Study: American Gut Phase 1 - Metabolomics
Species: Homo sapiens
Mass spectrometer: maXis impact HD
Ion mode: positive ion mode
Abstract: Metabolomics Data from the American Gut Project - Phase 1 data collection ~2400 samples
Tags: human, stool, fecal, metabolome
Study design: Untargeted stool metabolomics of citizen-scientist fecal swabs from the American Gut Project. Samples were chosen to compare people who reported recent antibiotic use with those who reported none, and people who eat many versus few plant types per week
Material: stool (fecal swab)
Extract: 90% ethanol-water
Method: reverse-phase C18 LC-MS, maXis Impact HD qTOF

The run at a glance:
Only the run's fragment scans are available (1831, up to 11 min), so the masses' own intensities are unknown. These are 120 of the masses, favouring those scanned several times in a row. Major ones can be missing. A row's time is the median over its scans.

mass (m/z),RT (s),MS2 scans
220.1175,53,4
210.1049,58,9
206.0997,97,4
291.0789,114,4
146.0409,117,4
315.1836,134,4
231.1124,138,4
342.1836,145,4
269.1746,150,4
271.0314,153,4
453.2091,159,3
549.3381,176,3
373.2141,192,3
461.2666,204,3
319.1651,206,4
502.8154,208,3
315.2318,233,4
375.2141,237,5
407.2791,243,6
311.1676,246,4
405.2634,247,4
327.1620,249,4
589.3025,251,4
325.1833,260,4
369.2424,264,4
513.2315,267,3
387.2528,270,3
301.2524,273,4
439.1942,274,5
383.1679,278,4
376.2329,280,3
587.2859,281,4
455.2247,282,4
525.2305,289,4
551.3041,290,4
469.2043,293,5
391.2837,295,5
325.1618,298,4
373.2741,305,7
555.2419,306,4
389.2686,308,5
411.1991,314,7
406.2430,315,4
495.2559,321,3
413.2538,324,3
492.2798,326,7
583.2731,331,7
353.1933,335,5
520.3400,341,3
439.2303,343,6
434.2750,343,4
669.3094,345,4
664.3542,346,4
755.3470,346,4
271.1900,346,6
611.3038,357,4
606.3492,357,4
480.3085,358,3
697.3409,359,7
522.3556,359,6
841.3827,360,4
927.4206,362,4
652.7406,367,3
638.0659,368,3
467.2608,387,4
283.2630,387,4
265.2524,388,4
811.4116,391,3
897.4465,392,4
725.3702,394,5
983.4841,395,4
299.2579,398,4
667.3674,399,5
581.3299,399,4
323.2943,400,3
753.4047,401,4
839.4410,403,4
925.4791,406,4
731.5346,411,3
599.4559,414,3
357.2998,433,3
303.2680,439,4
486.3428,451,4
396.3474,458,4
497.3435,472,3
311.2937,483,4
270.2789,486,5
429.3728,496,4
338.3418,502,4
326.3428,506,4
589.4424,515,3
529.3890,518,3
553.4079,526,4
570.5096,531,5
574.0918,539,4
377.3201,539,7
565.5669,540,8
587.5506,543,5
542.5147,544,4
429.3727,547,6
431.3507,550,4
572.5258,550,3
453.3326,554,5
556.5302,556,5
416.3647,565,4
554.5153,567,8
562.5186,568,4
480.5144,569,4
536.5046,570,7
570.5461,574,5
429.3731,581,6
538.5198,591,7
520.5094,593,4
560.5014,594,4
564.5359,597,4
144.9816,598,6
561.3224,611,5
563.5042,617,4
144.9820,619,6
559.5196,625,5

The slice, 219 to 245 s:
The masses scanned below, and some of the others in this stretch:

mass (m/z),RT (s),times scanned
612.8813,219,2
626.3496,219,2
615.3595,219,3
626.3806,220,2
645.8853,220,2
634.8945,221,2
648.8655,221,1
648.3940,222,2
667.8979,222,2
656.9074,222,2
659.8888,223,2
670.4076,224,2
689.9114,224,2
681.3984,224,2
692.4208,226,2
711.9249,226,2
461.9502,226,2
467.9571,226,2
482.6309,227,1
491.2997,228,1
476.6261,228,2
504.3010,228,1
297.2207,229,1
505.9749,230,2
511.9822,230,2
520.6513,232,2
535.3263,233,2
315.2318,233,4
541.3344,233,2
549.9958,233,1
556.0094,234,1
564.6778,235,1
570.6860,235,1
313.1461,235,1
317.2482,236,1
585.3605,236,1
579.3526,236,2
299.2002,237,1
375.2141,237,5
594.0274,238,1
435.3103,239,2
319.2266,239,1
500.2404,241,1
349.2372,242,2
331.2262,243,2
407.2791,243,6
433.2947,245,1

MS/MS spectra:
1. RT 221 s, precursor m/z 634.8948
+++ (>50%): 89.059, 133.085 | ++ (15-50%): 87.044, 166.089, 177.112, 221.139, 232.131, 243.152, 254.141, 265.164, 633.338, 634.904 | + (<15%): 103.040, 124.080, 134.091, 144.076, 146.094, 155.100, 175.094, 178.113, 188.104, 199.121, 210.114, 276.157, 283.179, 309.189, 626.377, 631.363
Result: Fragments with one fitting formula: 144.076 C5H10N3O2+, 89.059 C4H9O2+, 87.044 C4H7O2+. Often a marker: 89.059 (polyethylene glycol unit); isomers are possible.

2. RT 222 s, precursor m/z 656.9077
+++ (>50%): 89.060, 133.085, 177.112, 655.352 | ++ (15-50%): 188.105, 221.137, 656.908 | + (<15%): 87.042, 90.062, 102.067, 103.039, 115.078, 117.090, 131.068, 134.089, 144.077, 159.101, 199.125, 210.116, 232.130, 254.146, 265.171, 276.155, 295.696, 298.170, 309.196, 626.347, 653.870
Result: Fragments with one fitting formula: 133.085 C6H13O3+, 103.039 C4H7O3+, 89.060 C4H9O2+. Often a marker: 133.085 (polyethylene glycol unit), 89.060 (polyethylene glycol unit); isomers are possible.

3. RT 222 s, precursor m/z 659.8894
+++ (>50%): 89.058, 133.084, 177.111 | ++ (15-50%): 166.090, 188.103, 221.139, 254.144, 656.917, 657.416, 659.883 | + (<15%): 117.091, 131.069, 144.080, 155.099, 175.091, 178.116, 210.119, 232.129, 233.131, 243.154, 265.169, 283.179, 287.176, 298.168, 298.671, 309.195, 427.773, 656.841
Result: Fragments with one fitting formula: 144.080 C10H10N+, 117.091 C6H13O2+.

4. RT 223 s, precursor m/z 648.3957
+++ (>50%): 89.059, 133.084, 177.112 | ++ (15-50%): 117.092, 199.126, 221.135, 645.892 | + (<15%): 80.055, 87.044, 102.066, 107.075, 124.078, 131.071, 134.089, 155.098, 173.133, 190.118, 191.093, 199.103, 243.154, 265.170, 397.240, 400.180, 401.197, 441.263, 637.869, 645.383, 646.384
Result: Best ion formula, uncertain: C32H58NO12+. This scan alone may not settle the call. Some main peaks are unassigned, so the spectrum may be mixed.

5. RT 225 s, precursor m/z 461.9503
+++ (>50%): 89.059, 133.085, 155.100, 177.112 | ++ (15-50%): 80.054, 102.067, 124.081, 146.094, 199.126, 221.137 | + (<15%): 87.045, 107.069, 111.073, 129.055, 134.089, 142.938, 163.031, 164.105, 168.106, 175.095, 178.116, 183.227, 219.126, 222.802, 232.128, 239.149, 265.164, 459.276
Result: Fragments with one fitting formula: 133.085 C6H13O3+, 89.059 C4H9O2+. Often a marker: 133.085 (polyethylene glycol unit), 89.059 (polyethylene glycol unit); isomers are possible.

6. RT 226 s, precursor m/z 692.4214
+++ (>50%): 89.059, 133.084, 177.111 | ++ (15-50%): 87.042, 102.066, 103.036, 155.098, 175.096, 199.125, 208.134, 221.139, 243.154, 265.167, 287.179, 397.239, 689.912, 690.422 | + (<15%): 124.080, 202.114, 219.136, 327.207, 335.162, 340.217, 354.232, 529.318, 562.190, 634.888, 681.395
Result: Best ion formula, uncertain: C34H62NO13+. This scan alone may not settle the call.

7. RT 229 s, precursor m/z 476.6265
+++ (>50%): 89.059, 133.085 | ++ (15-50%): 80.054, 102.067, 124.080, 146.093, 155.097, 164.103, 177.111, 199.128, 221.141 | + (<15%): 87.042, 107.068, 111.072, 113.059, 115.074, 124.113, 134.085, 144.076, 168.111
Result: Fragments with one fitting formula: 113.059 C6H9O2+, 89.059 C4H9O2+. Often a marker: 89.059 (polyethylene glycol unit); isomers are possible.

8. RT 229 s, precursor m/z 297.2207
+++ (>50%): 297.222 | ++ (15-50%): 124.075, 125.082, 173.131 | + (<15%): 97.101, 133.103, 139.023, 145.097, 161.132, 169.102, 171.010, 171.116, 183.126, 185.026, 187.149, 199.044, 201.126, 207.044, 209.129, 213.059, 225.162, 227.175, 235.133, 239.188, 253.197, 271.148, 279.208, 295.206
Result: Best ion formula, uncertain: C21H29O+.

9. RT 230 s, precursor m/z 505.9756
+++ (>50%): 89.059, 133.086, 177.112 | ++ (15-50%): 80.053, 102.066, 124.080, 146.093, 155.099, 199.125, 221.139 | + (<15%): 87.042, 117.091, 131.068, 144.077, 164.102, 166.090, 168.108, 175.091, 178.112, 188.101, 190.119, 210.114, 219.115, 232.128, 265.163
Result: Fragments with one fitting formula: 133.086 C6H13O3+, 117.091 C6H13O2+, 89.059 C4H9O2+. Often a marker: 133.086 (polyethylene glycol unit), 89.059 (polyethylene glycol unit); isomers are possible.

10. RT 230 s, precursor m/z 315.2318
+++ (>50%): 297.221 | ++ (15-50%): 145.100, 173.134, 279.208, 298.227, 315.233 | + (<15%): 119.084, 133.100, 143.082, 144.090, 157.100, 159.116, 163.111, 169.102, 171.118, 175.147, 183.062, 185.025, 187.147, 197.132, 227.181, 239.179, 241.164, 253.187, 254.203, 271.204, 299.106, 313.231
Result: Ion formula C21H31O2+; adduct and structure open.
Ranked candidates:
0.25 16-Dehydropregnenolone, CC(=O)C1=CCC2C3CC=C4CC(O)CCC4(C)C3CCC12C as [M+H]+
0.12 17alpha-hydroxypregnenolone, CC(=O)C1(O)CCC2C3CC=C4CC(O)CCC4(C)C3CCC21C as [M+H-H2O]+
0.10 CCOC1=CC2=CCC3C4CCC(=O)C4(C)CCC3C2(C)CC1 as [M+H]+
0.06 CC=C1C(=O)CC2C3CC=C4CC(O)CCC4(C)C3CCC12C as [M+H]+
0.05 COC1=C(C)C2=CCC3C4CCC(=O)C4(C)CCC3C2(C)CC1 as [M+H]+
0.42 not listed
Peak formulas, by exact mass:
119.084 C9H11+
133.100 C10H13+
145.100 C11H13+
157.100 C12H13+
159.116 C12H15+
163.111 C11H15O+
187.147 C14H19+
197.132 C15H17+
239.179 C18H23+ loss of C3H8O2
271.204 C19H27O+ loss of C2H4O
297.221 C21H29O+ loss of H2O

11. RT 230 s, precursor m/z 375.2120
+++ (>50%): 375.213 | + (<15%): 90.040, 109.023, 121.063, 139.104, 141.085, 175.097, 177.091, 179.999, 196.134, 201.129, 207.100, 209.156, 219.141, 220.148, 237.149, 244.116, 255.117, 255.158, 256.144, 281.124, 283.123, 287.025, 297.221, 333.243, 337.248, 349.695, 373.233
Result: Best ion formula, uncertain: C20H32NaO5+. This scan alone may not settle the call.

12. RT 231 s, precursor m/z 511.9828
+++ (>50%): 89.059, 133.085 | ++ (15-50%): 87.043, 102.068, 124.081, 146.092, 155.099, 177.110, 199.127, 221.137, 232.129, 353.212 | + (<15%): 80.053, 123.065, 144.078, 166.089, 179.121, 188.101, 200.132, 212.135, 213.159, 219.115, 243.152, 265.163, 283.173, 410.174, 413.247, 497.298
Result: Fragments with one fitting formula: 146.092 C5H12N3O2+, 133.085 C6H13O3+, 89.059 C4H9O2+. Often a marker: 133.085 (polyethylene glycol unit), 89.059 (polyethylene glycol unit); isomers are possible.

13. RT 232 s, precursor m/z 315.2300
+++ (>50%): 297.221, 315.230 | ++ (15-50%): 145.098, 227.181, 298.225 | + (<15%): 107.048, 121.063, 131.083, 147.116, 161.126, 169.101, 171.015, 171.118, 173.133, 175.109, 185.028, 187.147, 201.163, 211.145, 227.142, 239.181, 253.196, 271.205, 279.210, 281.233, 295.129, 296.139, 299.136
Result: Ion formula C21H31O2+; adduct and structure open. This scan alone may not settle the call.

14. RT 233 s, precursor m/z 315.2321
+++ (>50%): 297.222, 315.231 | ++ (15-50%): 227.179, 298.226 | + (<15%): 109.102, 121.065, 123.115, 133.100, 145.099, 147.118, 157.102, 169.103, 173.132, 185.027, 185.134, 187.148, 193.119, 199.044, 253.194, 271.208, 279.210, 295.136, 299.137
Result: Likely formula C21H30O2 ([M+H]+, ion C21H31O2+).

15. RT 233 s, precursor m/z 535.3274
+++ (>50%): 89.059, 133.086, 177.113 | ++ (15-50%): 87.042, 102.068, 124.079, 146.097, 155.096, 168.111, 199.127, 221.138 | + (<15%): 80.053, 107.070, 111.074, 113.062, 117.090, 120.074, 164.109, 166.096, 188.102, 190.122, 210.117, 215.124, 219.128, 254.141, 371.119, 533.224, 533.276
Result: Best ion formula, uncertain: C30H47O8+. This scan alone may not settle the call.
Peak formulas, by exact mass:
107.070 C4H11O3+
117.090 C6H13O2+

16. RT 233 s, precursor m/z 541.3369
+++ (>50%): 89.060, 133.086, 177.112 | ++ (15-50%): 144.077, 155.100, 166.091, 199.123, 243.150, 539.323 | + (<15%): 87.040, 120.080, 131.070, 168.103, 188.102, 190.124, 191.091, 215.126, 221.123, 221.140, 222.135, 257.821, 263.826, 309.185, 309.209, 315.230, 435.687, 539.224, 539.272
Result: Fragments with one fitting formula: 133.086 C6H13O3+, 131.070 C6H11O3+, 120.080 C8H10N+, 89.060 C4H9O2+. Often a marker: 133.086 (polyethylene glycol unit), 89.060 (polyethylene glycol unit); isomers are possible.

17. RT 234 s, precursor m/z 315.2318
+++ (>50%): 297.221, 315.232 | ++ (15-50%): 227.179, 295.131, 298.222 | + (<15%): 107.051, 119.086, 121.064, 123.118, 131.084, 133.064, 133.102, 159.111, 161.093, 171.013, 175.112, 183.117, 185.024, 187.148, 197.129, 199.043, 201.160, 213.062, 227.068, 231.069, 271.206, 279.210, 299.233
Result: Ion formula C21H31O2+; adduct and structure open.
Ranked candidates:
0.25 17alpha-hydroxypregnenolone, CC(=O)C1(O)CCC2C3CC=C4CC(O)CCC4(C)C3CCC21C as [M+H-H2O]+
0.20 16-Dehydropregnenolone, CC(=O)C1=CCC2C3CC=C4CC(O)CCC4(C)C3CCC12C as [M+H]+
0.13 Alfaxalone, CC(=O)C1CCC2C3CCC4CC(O)CCC4(C)C3C(=O)CC12C as [M+H-H2O]+
0.07 5beta-pregn-11-ene-3,20-dione, CC(=O)C1CCC2C3CCC4CC(=O)CCC4(C)C3C=CC12C as [M+H]+
0.06 CC=C1C(=O)CC2C3CC=C4CC(O)CCC4(C)C3CCC12C as [M+H]+
0.29 not listed
Peak formulas, by exact mass:
121.064 C8H9O+
133.064 C9H9O+
187.148 C14H19+
227.179 C17H23+ loss of C4H8O2
271.206 C19H27O+ loss of C2H4O
279.210 C21H27+ loss of 2 H2O
297.221 C21H29O+ loss of H2O
315.232 precursor

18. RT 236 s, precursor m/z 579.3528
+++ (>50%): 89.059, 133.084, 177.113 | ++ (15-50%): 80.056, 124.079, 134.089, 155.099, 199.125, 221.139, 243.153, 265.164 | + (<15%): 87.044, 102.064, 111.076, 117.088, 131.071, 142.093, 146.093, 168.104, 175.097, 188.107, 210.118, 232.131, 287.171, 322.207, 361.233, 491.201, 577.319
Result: Best ion formula, uncertain: C32H51O9+. This scan alone may not settle the call. Some main peaks are unassigned, so the spectrum may be mixed.

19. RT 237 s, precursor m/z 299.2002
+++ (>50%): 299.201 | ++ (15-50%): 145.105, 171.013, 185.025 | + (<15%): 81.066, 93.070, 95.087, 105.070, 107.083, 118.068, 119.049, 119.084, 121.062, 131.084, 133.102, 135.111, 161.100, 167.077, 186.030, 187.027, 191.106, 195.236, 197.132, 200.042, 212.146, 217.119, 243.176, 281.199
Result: Fragments with one fitting formula: 119.084 C9H11+, 105.070 C8H9+.

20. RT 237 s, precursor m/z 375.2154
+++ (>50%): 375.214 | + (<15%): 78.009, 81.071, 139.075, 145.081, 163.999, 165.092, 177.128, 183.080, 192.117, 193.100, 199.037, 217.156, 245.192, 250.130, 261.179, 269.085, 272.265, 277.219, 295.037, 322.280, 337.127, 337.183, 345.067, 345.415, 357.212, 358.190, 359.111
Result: Best ion formula, uncertain: C20H32NaO5+. This scan alone may not settle the call.

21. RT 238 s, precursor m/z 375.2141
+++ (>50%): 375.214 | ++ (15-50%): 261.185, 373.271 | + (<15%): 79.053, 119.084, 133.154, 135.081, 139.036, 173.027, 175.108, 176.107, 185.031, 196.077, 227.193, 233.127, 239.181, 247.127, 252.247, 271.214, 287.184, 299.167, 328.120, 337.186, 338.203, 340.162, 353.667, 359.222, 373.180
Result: Best ion formula, uncertain: C20H32NaO5+.

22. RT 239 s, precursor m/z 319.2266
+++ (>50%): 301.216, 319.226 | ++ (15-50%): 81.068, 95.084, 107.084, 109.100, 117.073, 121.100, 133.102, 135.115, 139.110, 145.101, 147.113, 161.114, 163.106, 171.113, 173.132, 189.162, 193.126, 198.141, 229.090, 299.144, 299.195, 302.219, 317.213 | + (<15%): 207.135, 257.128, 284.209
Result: Ion formula C20H31O3+; adduct and structure open.

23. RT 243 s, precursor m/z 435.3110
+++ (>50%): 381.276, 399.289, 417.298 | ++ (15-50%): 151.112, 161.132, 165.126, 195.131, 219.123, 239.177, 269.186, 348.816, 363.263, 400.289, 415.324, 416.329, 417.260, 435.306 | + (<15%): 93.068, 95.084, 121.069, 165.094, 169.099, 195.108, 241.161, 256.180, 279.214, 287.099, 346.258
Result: Ion formula C26H43O5+; adduct and structure open.

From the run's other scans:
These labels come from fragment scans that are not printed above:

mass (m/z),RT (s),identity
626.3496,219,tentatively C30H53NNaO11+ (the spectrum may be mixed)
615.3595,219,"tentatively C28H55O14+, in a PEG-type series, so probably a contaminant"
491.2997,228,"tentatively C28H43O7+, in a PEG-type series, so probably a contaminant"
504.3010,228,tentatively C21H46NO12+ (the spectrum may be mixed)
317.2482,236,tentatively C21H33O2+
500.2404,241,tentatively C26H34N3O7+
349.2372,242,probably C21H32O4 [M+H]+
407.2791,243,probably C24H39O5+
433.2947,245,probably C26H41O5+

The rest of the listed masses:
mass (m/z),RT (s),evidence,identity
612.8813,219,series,"probably a PEG-type polymer or detergent, one of a series with steps of C2H4O"
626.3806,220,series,"probably a PEG-type polymer or detergent, one of a series with steps of C2H4O"
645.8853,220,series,"probably a PEG-type polymer or detergent, one of a series with steps of C2H4O"
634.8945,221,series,"probably a PEG-type polymer or detergent, one of a series with steps of C2H4O"
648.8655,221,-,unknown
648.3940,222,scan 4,"tentatively C32H58NO12+ (the spectrum may be mixed), in a PEG-type series, so probably a contaminant"
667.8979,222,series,"probably a PEG-type polymer or detergent, one of a series with steps of C2H4O"
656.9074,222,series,"probably a PEG-type polymer or detergent, one of a series with steps of C2H4O"
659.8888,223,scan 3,unknown
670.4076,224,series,"probably a PEG-type polymer or detergent, one of a series with steps of C2H4O"
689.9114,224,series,"probably a PEG-type polymer or detergent, one of a series with steps of C2H4O"
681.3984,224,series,"probably a PEG-type polymer or detergent, one of a series with steps of C2H4O"
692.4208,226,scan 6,"tentatively C34H62NO13+, in a PEG-type series, so probably a contaminant"
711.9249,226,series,"probably a PEG-type polymer or detergent, one of a series with steps of C2H4O"
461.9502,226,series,"probably a PEG-type polymer or detergent, one of a series with steps of C2H4O"
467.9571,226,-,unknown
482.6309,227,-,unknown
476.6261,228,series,"probably a PEG-type polymer or detergent, one of a series with steps of C2H4O"
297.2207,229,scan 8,tentatively C21H29O+
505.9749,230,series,"probably a PEG-type polymer or detergent, one of a series with steps of C2H4O"
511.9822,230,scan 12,unknown
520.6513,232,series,"probably a PEG-type polymer or detergent, one of a series with steps of C2H4O"
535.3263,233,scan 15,"tentatively C30H47O8+, in a PEG-type series, so probably a contaminant"
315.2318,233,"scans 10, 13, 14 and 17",probably C21H30O2 [M+H]+
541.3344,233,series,"probably a PEG-type polymer or detergent, one of a series with steps of C2H4O"
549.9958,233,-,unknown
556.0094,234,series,"probably a PEG-type polymer or detergent, one of a series with steps of C2H4O"
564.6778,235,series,"probably a PEG-type polymer or detergent, one of a series with steps of C2H4O"
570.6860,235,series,"probably a PEG-type polymer or detergent, one of a series with steps of C2H4O"
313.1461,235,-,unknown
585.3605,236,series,"probably a PEG-type polymer or detergent, one of a series with steps of C2H4O"
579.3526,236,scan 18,"tentatively C32H51O9+ (the spectrum may be mixed), in a PEG-type series, so probably a contaminant"
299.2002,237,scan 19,unknown
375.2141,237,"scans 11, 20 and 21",tentatively C20H32NaO5+
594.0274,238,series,"probably a PEG-type polymer or detergent, one of a series with steps of C2H4O"
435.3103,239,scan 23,probably C26H43O5+
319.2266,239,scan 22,probably C20H31O3+
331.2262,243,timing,probably [M+H-H2O]+ of the molecule that gives 349.2372 (C21H32O4)

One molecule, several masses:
- At 242 s, 2 masses probably come from one molecule, C21H32O4: 349.2372 [M+H]+ and 331.2262 [M+H-H2O]+.